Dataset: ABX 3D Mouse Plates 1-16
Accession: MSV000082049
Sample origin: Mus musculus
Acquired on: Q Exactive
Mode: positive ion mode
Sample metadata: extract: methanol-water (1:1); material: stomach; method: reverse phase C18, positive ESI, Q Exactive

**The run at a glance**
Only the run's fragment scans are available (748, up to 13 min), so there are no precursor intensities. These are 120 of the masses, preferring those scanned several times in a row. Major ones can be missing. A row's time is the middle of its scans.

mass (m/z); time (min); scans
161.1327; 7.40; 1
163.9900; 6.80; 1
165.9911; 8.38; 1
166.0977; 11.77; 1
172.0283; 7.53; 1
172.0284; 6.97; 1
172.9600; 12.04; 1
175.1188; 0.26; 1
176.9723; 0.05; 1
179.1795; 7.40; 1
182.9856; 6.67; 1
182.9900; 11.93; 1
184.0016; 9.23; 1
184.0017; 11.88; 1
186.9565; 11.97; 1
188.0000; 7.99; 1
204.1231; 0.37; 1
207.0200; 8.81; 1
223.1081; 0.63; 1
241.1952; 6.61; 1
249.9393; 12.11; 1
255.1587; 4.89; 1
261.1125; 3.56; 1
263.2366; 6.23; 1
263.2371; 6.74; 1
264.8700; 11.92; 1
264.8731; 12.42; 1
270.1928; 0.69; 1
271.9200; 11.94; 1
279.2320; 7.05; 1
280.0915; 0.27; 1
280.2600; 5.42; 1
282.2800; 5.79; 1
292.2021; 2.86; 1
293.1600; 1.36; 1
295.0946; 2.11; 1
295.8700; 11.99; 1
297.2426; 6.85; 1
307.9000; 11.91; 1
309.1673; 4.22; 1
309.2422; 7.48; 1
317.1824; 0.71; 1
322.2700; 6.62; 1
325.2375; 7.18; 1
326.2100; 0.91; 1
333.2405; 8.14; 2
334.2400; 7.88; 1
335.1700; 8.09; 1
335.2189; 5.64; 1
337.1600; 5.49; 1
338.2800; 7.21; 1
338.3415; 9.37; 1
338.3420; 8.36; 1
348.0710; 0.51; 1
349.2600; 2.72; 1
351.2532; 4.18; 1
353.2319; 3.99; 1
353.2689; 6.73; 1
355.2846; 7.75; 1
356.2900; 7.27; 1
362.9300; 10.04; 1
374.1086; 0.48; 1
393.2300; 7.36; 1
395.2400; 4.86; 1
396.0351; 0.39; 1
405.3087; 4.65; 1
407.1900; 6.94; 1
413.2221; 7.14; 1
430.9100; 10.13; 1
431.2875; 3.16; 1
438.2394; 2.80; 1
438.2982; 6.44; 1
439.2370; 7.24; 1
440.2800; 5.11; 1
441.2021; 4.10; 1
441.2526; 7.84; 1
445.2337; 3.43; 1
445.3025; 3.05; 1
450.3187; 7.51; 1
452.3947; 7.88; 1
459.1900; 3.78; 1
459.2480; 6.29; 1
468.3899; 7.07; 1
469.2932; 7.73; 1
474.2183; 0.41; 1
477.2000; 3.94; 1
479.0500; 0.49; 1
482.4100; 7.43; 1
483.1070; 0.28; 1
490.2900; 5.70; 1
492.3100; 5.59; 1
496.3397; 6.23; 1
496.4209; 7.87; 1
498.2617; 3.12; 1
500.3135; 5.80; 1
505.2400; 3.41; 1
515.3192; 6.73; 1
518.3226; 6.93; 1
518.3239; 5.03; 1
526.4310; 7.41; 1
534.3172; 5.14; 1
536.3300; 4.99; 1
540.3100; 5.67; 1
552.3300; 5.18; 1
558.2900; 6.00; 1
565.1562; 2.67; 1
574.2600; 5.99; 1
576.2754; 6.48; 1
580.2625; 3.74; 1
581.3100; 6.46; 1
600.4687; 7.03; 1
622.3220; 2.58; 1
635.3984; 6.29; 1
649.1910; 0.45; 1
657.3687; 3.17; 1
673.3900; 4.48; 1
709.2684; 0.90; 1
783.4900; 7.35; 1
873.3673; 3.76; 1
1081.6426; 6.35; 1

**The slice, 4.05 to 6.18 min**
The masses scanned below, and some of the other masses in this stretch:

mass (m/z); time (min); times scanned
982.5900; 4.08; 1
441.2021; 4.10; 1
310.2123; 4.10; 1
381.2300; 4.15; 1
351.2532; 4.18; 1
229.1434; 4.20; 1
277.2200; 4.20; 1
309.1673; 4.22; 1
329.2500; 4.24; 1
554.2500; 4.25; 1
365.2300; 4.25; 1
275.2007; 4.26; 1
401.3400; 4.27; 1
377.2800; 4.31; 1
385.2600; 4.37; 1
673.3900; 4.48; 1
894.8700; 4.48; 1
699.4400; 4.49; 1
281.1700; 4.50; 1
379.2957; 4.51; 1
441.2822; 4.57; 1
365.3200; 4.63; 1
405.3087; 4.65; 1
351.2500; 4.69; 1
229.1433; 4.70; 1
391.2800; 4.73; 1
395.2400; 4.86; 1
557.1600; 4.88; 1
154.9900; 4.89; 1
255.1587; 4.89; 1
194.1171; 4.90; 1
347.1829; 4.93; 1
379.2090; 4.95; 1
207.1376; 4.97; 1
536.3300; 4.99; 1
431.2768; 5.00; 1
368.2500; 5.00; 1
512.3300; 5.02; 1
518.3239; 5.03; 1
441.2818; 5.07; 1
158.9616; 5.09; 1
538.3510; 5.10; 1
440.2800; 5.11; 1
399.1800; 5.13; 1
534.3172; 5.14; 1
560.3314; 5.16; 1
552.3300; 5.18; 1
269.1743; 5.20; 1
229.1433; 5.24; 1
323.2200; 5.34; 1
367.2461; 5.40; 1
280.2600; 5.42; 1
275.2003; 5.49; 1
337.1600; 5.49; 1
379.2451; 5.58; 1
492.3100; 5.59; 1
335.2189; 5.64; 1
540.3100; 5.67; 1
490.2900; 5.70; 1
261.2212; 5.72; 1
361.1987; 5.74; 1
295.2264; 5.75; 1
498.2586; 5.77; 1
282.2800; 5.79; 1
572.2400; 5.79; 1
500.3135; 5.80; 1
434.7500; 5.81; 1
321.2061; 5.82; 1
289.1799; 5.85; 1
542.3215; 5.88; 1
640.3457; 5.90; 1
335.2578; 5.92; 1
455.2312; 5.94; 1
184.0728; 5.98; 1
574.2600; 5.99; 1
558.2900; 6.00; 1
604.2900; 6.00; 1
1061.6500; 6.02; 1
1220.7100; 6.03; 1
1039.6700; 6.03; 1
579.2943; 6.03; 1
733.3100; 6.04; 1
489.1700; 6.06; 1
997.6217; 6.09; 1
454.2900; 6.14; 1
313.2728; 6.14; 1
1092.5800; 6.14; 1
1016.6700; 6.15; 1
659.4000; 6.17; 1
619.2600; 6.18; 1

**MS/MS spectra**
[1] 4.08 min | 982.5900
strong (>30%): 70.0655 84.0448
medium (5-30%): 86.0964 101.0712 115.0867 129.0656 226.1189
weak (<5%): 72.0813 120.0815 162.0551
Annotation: Fragments with one fitting formula: 129.0656 C5H9N2O2+, 115.0867 C5H11N2O+, 101.0712 C4H9N2O+, 86.0964 C5H12N+, 84.0448 C4H6NO+, 70.0655 C4H8N+. Often a marker: 84.0448 (glutamate or glutamine fragment), 70.0655 (proline immonium); isomers are possible.

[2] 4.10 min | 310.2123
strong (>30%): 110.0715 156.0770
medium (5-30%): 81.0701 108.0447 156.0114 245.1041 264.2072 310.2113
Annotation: C10:0 N-Acyl Histidine, C16H27N3O3, [M+H]+, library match (level 2). SMILES CCCCCCCCCC(=O)NC(Cc1c[nH]cn1)C(=O)O.
Peak formulas, by exact mass: 81.0701 C6H9+; 108.0447 C6H6NO+; 110.0715 C5H8N3+ histidine immonium; 156.0770 C6H10N3O2+ (*NC(Cc1c[nH]cn1)C(=O)O); 264.2072 C15H26N3O+ loss of CH2O2; 310.2113 C16H28N3O3+ precursor

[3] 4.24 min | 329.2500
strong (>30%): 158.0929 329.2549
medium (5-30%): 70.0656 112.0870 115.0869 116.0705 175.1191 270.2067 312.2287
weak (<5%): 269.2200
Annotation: Fragments with one fitting formula: 116.0705 C5H10NO2+, 115.0869 C5H11N2O+, 70.0656 C4H8N+. Often a marker: 70.0656 (proline immonium); isomers are possible.

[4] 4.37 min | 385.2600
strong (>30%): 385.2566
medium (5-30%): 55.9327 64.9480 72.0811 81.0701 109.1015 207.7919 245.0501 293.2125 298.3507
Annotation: Ion formula C21H37O6+; adduct and structure open. This scan alone may not settle the call.

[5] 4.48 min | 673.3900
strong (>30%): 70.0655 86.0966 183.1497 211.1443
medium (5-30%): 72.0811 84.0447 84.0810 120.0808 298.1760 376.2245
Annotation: Likely formula C34H52N6O8 ([M+H]+, ion C34H53N6O8+). (p = 0.99).
Peak formulas, by exact mass: 70.0655 C4H8N+; 72.0811 C4H10N+; 84.0447 C4H6NO+; 84.0810 C5H10N+; 86.0966 C5H12N+; 120.0808 C8H10N+; 183.1497 C10H19N2O+; 211.1443 C11H19N2O2+; 298.1760 C14H24N3O4+; 376.2245 C20H30N3O4+

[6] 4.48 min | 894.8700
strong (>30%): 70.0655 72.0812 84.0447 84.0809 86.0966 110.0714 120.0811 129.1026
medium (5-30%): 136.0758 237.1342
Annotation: Fragments with one fitting formula: 129.1026 C6H13N2O+, 120.0811 C8H10N+, 86.0966 C5H12N+, 84.0809 C5H10N+, 84.0447 C4H6NO+, 72.0812 C4H10N+, 70.0655 C4H8N+. Often a marker: 120.0811 (phenylalanine immonium), 86.0966 (leucine or isoleucine immonium), 84.0809 (lysine or pipecolate immonium); isomers are possible.

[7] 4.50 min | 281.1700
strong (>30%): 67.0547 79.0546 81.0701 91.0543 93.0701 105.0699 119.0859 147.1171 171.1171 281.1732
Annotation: Fragments with one fitting formula: 147.1171 C11H15+, 119.0859 C9H11+, 105.0699 C8H9+, 93.0701 C7H9+, 91.0543 C7H7+, 81.0701 C6H9+, 79.0546 C6H7+, 67.0547 C5H7+. Often a marker: 91.0543 (benzyl or tropylium); isomers are possible.

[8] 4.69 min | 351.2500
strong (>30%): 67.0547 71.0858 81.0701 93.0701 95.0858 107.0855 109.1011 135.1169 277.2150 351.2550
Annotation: Fragments with one fitting formula: 135.1169 C10H15+, 109.1011 C8H13+, 107.0855 C8H11+, 95.0858 C7H11+, 93.0701 C7H9+, 81.0701 C6H9+, 71.0858 C5H11+, 67.0547 C5H7+.

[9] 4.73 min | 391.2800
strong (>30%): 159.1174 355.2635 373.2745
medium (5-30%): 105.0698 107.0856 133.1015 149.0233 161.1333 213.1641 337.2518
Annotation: Fragments with one fitting formula: 161.1333 C12H17+, 159.1174 C12H15+, 133.1015 C10H13+, 107.0856 C8H11+, 105.0698 C8H9+.

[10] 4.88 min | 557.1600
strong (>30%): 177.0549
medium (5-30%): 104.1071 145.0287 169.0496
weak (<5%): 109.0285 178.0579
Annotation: Fragments with one fitting formula: 104.1071 C5H14NO+. Candidate ion formulas, none certain: C23H29N2O14+ 0.24.

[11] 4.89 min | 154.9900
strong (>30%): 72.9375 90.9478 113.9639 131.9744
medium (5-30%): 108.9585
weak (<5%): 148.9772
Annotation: Reads as inorganic or metal-containing ion. (p = 0.80)

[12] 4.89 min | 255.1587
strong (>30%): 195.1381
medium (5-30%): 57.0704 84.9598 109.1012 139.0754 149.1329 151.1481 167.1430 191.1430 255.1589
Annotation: Likely formula C14H22O4 ([M+H]+, ion C14H23O4+). (p = 0.89).
Peak formulas, by exact mass: 57.0704 C4H9+ loss of C10H14O4; 109.1012 C8H13+ loss of C6H10O4; 139.0754 C8H11O2+ loss of C6H12O2; 149.1329 C11H17+ loss of C3H6O4; 151.1481 C11H19+ loss of C3H4O4; 167.1430 C11H19O+ loss of C3H4O3; 191.1430 C13H19O+ loss of CH2O2 + H2O; 195.1381 C12H19O2+ loss of C2H4O2; 255.1589 C14H23O4+ precursor

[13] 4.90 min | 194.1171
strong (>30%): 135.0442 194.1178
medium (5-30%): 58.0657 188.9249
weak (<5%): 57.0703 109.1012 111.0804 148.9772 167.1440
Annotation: [M]+ of C11H16NO2; best candidate, uncertain: (4-carboxyphenyl)methyl-trimethylazanium, C[N+](C)(C)Cc1ccc(C(=O)O)cc1. (p = 0.55).
Peak formulas, by exact mass: 57.0703 C4H9+ loss of C7H7NO2; 58.0657 C3H8N+ loss of C8H8O2; 109.1012 C8H13+ loss of C3H3NO2; 111.0804 C7H11O+ loss of C4H5NO; 135.0442 C8H7O2+ loss of C3H9N; 194.1178 C11H16NO2+ precursor
Chance of each structure for C11H16NO2 [M]+: (4-carboxyphenyl)methyl-trimethylazanium, C[N+](C)(C)Cc1ccc(C(=O)O)cc1 (55%); (3-carboxyphenyl)methyl-trimethylazanium, C[N+](C)(C)Cc1cccc(C(=O)O)c1 (6%); not listed (39%)

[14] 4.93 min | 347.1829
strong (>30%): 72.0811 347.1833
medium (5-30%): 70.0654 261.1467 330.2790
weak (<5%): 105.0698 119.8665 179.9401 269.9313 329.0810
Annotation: Fragments with one fitting formula: 105.0698 C8H9+, 72.0811 C4H10N+, 70.0654 C4H8N+.

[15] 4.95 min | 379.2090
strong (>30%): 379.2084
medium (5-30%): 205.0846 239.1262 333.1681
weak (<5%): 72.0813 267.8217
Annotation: Tentative composition C19H32NaO6+. This scan alone may not settle the call. (p = 0.67).
Peak formulas, by exact mass: 205.0846 C10H14NaO3+ loss of C9H18O3; 239.1262 C11H20NaO4+ loss of C8H12O2; 333.1681 C17H26NaO5+ loss of C2H6O; 379.2084 C19H32NaO6+ precursor

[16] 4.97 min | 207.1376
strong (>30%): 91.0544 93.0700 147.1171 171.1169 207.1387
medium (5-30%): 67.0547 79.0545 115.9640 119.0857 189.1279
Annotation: Ion formula C13H19O2+; adduct and structure open. (p = 1.00).
Peak formulas, by exact mass: 67.0547 C5H7+ loss of C8H12O2; 79.0545 C6H7+ loss of C7H12O2; 91.0544 C7H7+ loss of C6H12O2; 93.0700 C7H9+ loss of C6H10O2; 119.0857 C9H11+ loss of C4H8O2; 147.1171 C11H15+ loss of C2H4O2; 171.1169 C13H15+ loss of 2 H2O; 189.1279 C13H17O+ loss of H2O; 207.1387 C13H19O2+ precursor

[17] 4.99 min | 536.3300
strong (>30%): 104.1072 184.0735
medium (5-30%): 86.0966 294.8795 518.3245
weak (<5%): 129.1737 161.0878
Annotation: Fragments with one fitting formula: 104.1072 C5H14NO+, 86.0966 C5H12N+. Often a marker: 104.1072 (choline); isomers are possible. Candidate ion formulas, none certain: C24H52NNaO8P+ 0.10.

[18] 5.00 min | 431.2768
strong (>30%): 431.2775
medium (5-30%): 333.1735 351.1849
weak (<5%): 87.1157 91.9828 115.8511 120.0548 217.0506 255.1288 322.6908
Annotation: Ion formula C24H40NaO5+; adduct and structure open. This scan alone may not settle the call.

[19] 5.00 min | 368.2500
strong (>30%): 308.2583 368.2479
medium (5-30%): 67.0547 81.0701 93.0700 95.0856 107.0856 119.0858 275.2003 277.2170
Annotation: Fragments with one fitting formula: 119.0858 C9H11+, 107.0856 C8H11+, 95.0856 C7H11+, 93.0700 C7H9+, 81.0701 C6H9+, 67.0547 C5H7+.

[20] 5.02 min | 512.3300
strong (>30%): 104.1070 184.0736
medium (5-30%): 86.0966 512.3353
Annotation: Fragments with one fitting formula: 104.1070 C5H14NO+, 86.0966 C5H12N+. Often a marker: 104.1070 (choline); isomers are possible.

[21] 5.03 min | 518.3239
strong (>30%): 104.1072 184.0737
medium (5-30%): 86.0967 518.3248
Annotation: Tentative composition C24H50NNaO7P+. Another ion of the same compound would help confirm this. (p = 0.51).
Peak formulas, by exact mass: 86.0967 C5H12N+; 104.1072 C5H14NO+; 518.3248 C24H50NNaO7P+ precursor

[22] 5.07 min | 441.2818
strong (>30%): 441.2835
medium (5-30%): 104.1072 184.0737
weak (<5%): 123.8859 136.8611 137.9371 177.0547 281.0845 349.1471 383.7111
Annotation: Tentative composition C20H43NO7P+. The selected precursor is its M+1 isotope peak. (p = 0.51)

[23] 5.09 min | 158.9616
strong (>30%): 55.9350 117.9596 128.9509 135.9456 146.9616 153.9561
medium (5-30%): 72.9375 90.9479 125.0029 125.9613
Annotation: Reads as salt cluster ion. (p = 0.80)

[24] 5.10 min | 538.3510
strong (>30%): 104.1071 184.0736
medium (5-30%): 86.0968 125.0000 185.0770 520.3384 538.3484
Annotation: [M+H]+ of LPC 18:1;O, C26H52NO8P. (p = 0.91).
Peak formulas, by exact mass: 86.0968 C5H12N+; 104.1071 C5H14NO+; 125.0000 C2H6O4P+; 184.0736 C5H15NO4P+; 520.3384 C26H51NO7P+ loss of H2O; 538.3484 C26H53NO8P+ precursor

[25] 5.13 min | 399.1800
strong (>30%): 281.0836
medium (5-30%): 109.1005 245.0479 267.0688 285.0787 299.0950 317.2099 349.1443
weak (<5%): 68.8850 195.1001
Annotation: Likely iron adduct ion: FeC16H38NO4Cl+. (p = 0.68)

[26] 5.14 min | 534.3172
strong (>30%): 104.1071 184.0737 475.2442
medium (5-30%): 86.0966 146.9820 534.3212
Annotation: A weak lead: LPC 16:0;O, C24H50NO8P, [M+Na]+. (p = 0.97).
Peak formulas, by exact mass: 86.0966 C5H12N+; 104.1071 C5H14NO+; 146.9820 C2H5NaO4P+; 475.2442 C21H41NaO8P+ loss of C3H9N; 534.3212 C24H50NNaO8P+ precursor

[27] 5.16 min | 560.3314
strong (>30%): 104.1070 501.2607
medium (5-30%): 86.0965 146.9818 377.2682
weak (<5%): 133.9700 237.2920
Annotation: Comes out with scan 24, and together they fit one molecule, C26H52NO8P, as [M+H]+ there and [M+Na]+ here. Probably LPC 18:1;O, C26H52NO8P, as [M+Na]+. (p = 0.88).
Peak formulas, by exact mass: 86.0965 C5H12N+; 104.1070 C5H14NO+; 146.9818 C2H5NaO4P+; 501.2607 C23H43NaO8P+ loss of C3H9N

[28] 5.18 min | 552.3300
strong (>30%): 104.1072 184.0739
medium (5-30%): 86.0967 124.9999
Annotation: A weak lead: LPC 18:2;O2, C26H50NO9P, [M+H]+. (p = 0.91).
Peak formulas, by exact mass: 86.0967 C5H12N+; 104.1072 C5H14NO+; 124.9999 C2H6O4P+; 184.0739 C5H15NO4P+

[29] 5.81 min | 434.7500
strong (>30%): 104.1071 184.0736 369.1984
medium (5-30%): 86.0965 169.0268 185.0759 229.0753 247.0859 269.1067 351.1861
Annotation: Fragments with one fitting formula: 104.1071 C5H14NO+, 86.0965 C5H12N+. Often a marker: 104.1071 (choline); isomers are possible.

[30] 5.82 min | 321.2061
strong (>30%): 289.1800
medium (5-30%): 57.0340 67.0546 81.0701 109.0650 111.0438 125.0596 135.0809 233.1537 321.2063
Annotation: Ion formula C19H29O4+; adduct and structure open. (p = 1.00).
Peak formulas, by exact mass: 57.0340 C3H5O+; 67.0546 C5H7+; 81.0701 C6H9+; 109.0650 C7H9O+; 111.0438 C6H7O2+; 125.0596 C7H9O2+ loss of C12H20O2; 135.0809 C9H11O+ loss of C10H18O3; 233.1537 C15H21O2+ loss of C4H8O2; 289.1800 C18H25O3+ loss of CH4O; 321.2063 C19H29O4+ precursor
Chance of each structure for C19H28O4 [M+H]+: CCC(=O)C=CC1=C(CCCCCCCC(=O)OC)C(=O)CC1 (11%); CCC1=C(C=CC(=O)CCCCCCCC(=O)OC)CCC1=O (8%); not listed (81%)

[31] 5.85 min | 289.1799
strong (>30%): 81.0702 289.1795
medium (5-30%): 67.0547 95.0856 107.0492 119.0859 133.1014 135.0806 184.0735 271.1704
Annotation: Precursor loses H2O to 271.1704. Fragments with one fitting formula: 133.1014 C10H13+, 119.0859 C9H11+, 95.0856 C7H11+, 81.0702 C6H9+, 67.0547 C5H7+.

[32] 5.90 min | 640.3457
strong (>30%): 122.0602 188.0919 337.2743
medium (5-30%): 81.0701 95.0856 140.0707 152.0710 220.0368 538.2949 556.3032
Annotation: Likely formula C29H54NO12P ([M+H]+, ion C29H55NO12P+). (p = 0.91).
Peak formulas, by exact mass: 81.0701 C6H9+; 95.0856 C7H11+; 122.0602 C7H8NO+; 140.0707 C7H10NO2+; 152.0710 C8H10NO2+; 188.0919 C8H14NO4+; 220.0368 C7H11NO5P+; 337.2743 C21H37O3+; 538.2949 C28H45NO7P+; 556.3032 C28H47NO8P+
Chance of each structure for C29H54NO12P [M+H]+: CCCCCC=CCC=CCCCCCCCC(=O)OCC(O)COP(=O)(O)OCCNCC1(O)OCC(O)C(O)C1O (39%); CCCCCC=CCC=CCCCCCCCC(=O)OC(CO)COP(=O)(O)OCCNCC1(O)OCC(O)C(O)C1O (27%); Hexosyl LPE 18:2, CCCCCC=CCC=CCCCCCCCC(=O)OC(CO)COP(=O)(O)OCCNC1OC(CO)C(O)C(O)C1O (6%); not listed (28%)

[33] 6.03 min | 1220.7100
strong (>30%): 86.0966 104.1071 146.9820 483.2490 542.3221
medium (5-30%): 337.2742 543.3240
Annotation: Fragments with one fitting formula: 104.1071 C5H14NO+, 86.0966 C5H12N+. Often a marker: 104.1071 (choline), 86.0966 (leucine or isoleucine immonium); isomers are possible.

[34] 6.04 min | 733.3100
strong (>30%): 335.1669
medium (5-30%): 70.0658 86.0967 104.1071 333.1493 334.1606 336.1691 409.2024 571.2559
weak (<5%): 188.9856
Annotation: The ion is best explained as C28H54N4O14PS+.
Peak formulas, by exact mass: 70.0658 C4H8N+; 86.0967 C5H12N+; 104.1071 C5H14NO+

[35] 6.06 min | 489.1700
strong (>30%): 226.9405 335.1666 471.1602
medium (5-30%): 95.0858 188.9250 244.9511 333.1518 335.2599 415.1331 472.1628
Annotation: Precursor loses H2O to 471.1602. Fragments with one fitting formula: 95.0858 C7H11+.

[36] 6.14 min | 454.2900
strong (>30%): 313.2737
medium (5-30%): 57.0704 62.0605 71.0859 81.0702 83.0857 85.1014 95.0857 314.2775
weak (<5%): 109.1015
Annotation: C21H44NO7P, seen as [M+H]+: LPE 16:0.
Peak formulas, by exact mass: 57.0704 C4H9+; 62.0605 C2H8NO+; 71.0859 C5H11+; 81.0702 C6H9+; 83.0857 C6H11+; 85.1014 C6H13+; 95.0857 C7H11+; 109.1015 C8H13+; 313.2737 C19H37O3+ loss of C2H8NO4P

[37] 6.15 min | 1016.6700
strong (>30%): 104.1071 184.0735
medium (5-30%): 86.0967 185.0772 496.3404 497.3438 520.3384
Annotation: Fragments with one fitting formula: 104.1071 C5H14NO+, 86.0967 C5H12N+. Often a marker: 104.1071 (choline); isomers are possible.

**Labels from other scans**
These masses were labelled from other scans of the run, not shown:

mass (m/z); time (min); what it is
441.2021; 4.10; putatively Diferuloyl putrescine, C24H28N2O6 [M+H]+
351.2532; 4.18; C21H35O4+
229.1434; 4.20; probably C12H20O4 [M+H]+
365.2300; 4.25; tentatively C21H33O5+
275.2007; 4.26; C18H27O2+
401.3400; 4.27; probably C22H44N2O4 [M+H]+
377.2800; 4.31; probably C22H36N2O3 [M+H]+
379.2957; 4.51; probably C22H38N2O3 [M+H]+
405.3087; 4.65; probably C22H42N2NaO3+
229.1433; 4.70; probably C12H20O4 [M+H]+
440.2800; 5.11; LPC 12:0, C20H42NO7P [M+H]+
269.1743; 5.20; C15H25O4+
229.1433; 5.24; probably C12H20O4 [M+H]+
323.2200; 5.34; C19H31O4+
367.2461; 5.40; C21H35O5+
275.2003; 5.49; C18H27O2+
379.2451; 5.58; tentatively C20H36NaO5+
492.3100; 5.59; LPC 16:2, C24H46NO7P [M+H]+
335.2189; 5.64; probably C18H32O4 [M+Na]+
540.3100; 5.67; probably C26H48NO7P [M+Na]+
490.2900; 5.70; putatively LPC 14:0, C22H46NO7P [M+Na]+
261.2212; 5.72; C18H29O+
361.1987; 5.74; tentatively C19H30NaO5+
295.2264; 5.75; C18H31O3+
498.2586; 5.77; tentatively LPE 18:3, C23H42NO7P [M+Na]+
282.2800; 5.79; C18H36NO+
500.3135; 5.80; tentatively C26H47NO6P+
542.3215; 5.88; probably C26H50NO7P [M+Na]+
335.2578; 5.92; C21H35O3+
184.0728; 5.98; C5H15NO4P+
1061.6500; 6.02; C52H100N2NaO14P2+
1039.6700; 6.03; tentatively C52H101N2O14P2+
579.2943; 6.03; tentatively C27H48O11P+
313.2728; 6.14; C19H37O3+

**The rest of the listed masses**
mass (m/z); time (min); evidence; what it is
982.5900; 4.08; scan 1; unassigned
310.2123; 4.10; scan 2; putatively C10:0 N-Acyl Histidine, C16H27N3O3 [M+H]+
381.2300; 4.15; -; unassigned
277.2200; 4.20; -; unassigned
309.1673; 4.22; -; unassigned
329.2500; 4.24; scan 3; unassigned
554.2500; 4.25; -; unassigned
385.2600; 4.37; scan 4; probably C21H37O6+
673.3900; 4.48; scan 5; probably C34H52N6O8 [M+H]+
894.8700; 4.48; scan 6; unassigned
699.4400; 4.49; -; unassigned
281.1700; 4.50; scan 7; unassigned
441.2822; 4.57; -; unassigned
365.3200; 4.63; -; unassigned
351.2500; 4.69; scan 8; unassigned
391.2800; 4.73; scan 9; unassigned
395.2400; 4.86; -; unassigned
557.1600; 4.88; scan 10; unassigned
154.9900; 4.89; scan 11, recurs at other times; probably an inorganic or metal-containing ion (perhaps background, or a peak's tail)
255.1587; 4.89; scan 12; probably C14H22O4 [M+H]+
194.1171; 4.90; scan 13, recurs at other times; tentatively (4-carboxyphenyl)methyl-trimethylazanium, C11H16NO2 [M]+, usually a lab contaminant (perhaps background, or a peak's tail)
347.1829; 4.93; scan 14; unassigned
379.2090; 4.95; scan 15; tentatively C19H32NaO6+
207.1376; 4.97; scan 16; C13H19O2+
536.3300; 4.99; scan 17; unassigned
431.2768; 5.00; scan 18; probably C24H40NaO5+
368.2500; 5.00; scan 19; unassigned
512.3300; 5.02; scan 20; unassigned
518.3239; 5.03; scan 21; tentatively C24H50NNaO7P+
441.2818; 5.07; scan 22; perhaps an isotope peak of C20H43NO7P+
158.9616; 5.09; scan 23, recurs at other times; probably a salt cluster ion (perhaps background, or a peak's tail)
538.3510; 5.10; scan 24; LPC 18:1;O, C26H52NO8P [M+H]+
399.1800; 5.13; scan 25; probably an iron adduct ion
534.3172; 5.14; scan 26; tentatively LPC 16:0;O, C24H50NO8P [M+Na]+
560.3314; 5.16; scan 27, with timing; probably [M+Na]+ of the molecule that gives 538.3510 (LPC 18:1;O)
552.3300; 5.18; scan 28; tentatively LPC 18:2;O2, C26H50NO9P [M+H]+
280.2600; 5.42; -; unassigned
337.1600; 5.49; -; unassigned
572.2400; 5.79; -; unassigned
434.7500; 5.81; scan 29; unassigned
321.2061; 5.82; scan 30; C19H29O4+
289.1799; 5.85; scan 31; unassigned
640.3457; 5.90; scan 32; probably C29H54NO12P [M+H]+
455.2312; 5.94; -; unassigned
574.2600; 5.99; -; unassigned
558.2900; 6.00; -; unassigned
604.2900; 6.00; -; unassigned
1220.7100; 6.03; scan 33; unassigned
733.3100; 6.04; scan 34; C28H54N4O14PS+
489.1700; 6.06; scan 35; unassigned
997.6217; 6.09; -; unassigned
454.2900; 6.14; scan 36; putatively LPE 16:0, C21H44NO7P [M+H]+
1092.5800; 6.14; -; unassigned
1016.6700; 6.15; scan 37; unassigned
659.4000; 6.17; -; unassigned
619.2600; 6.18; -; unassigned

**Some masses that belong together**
- At 5.10 min, 2 masses probably come from one molecule, LPC 18:1;O (C26H52NO8P): 538.3510 [M+H]+ and 560.3314 [M+Na]+.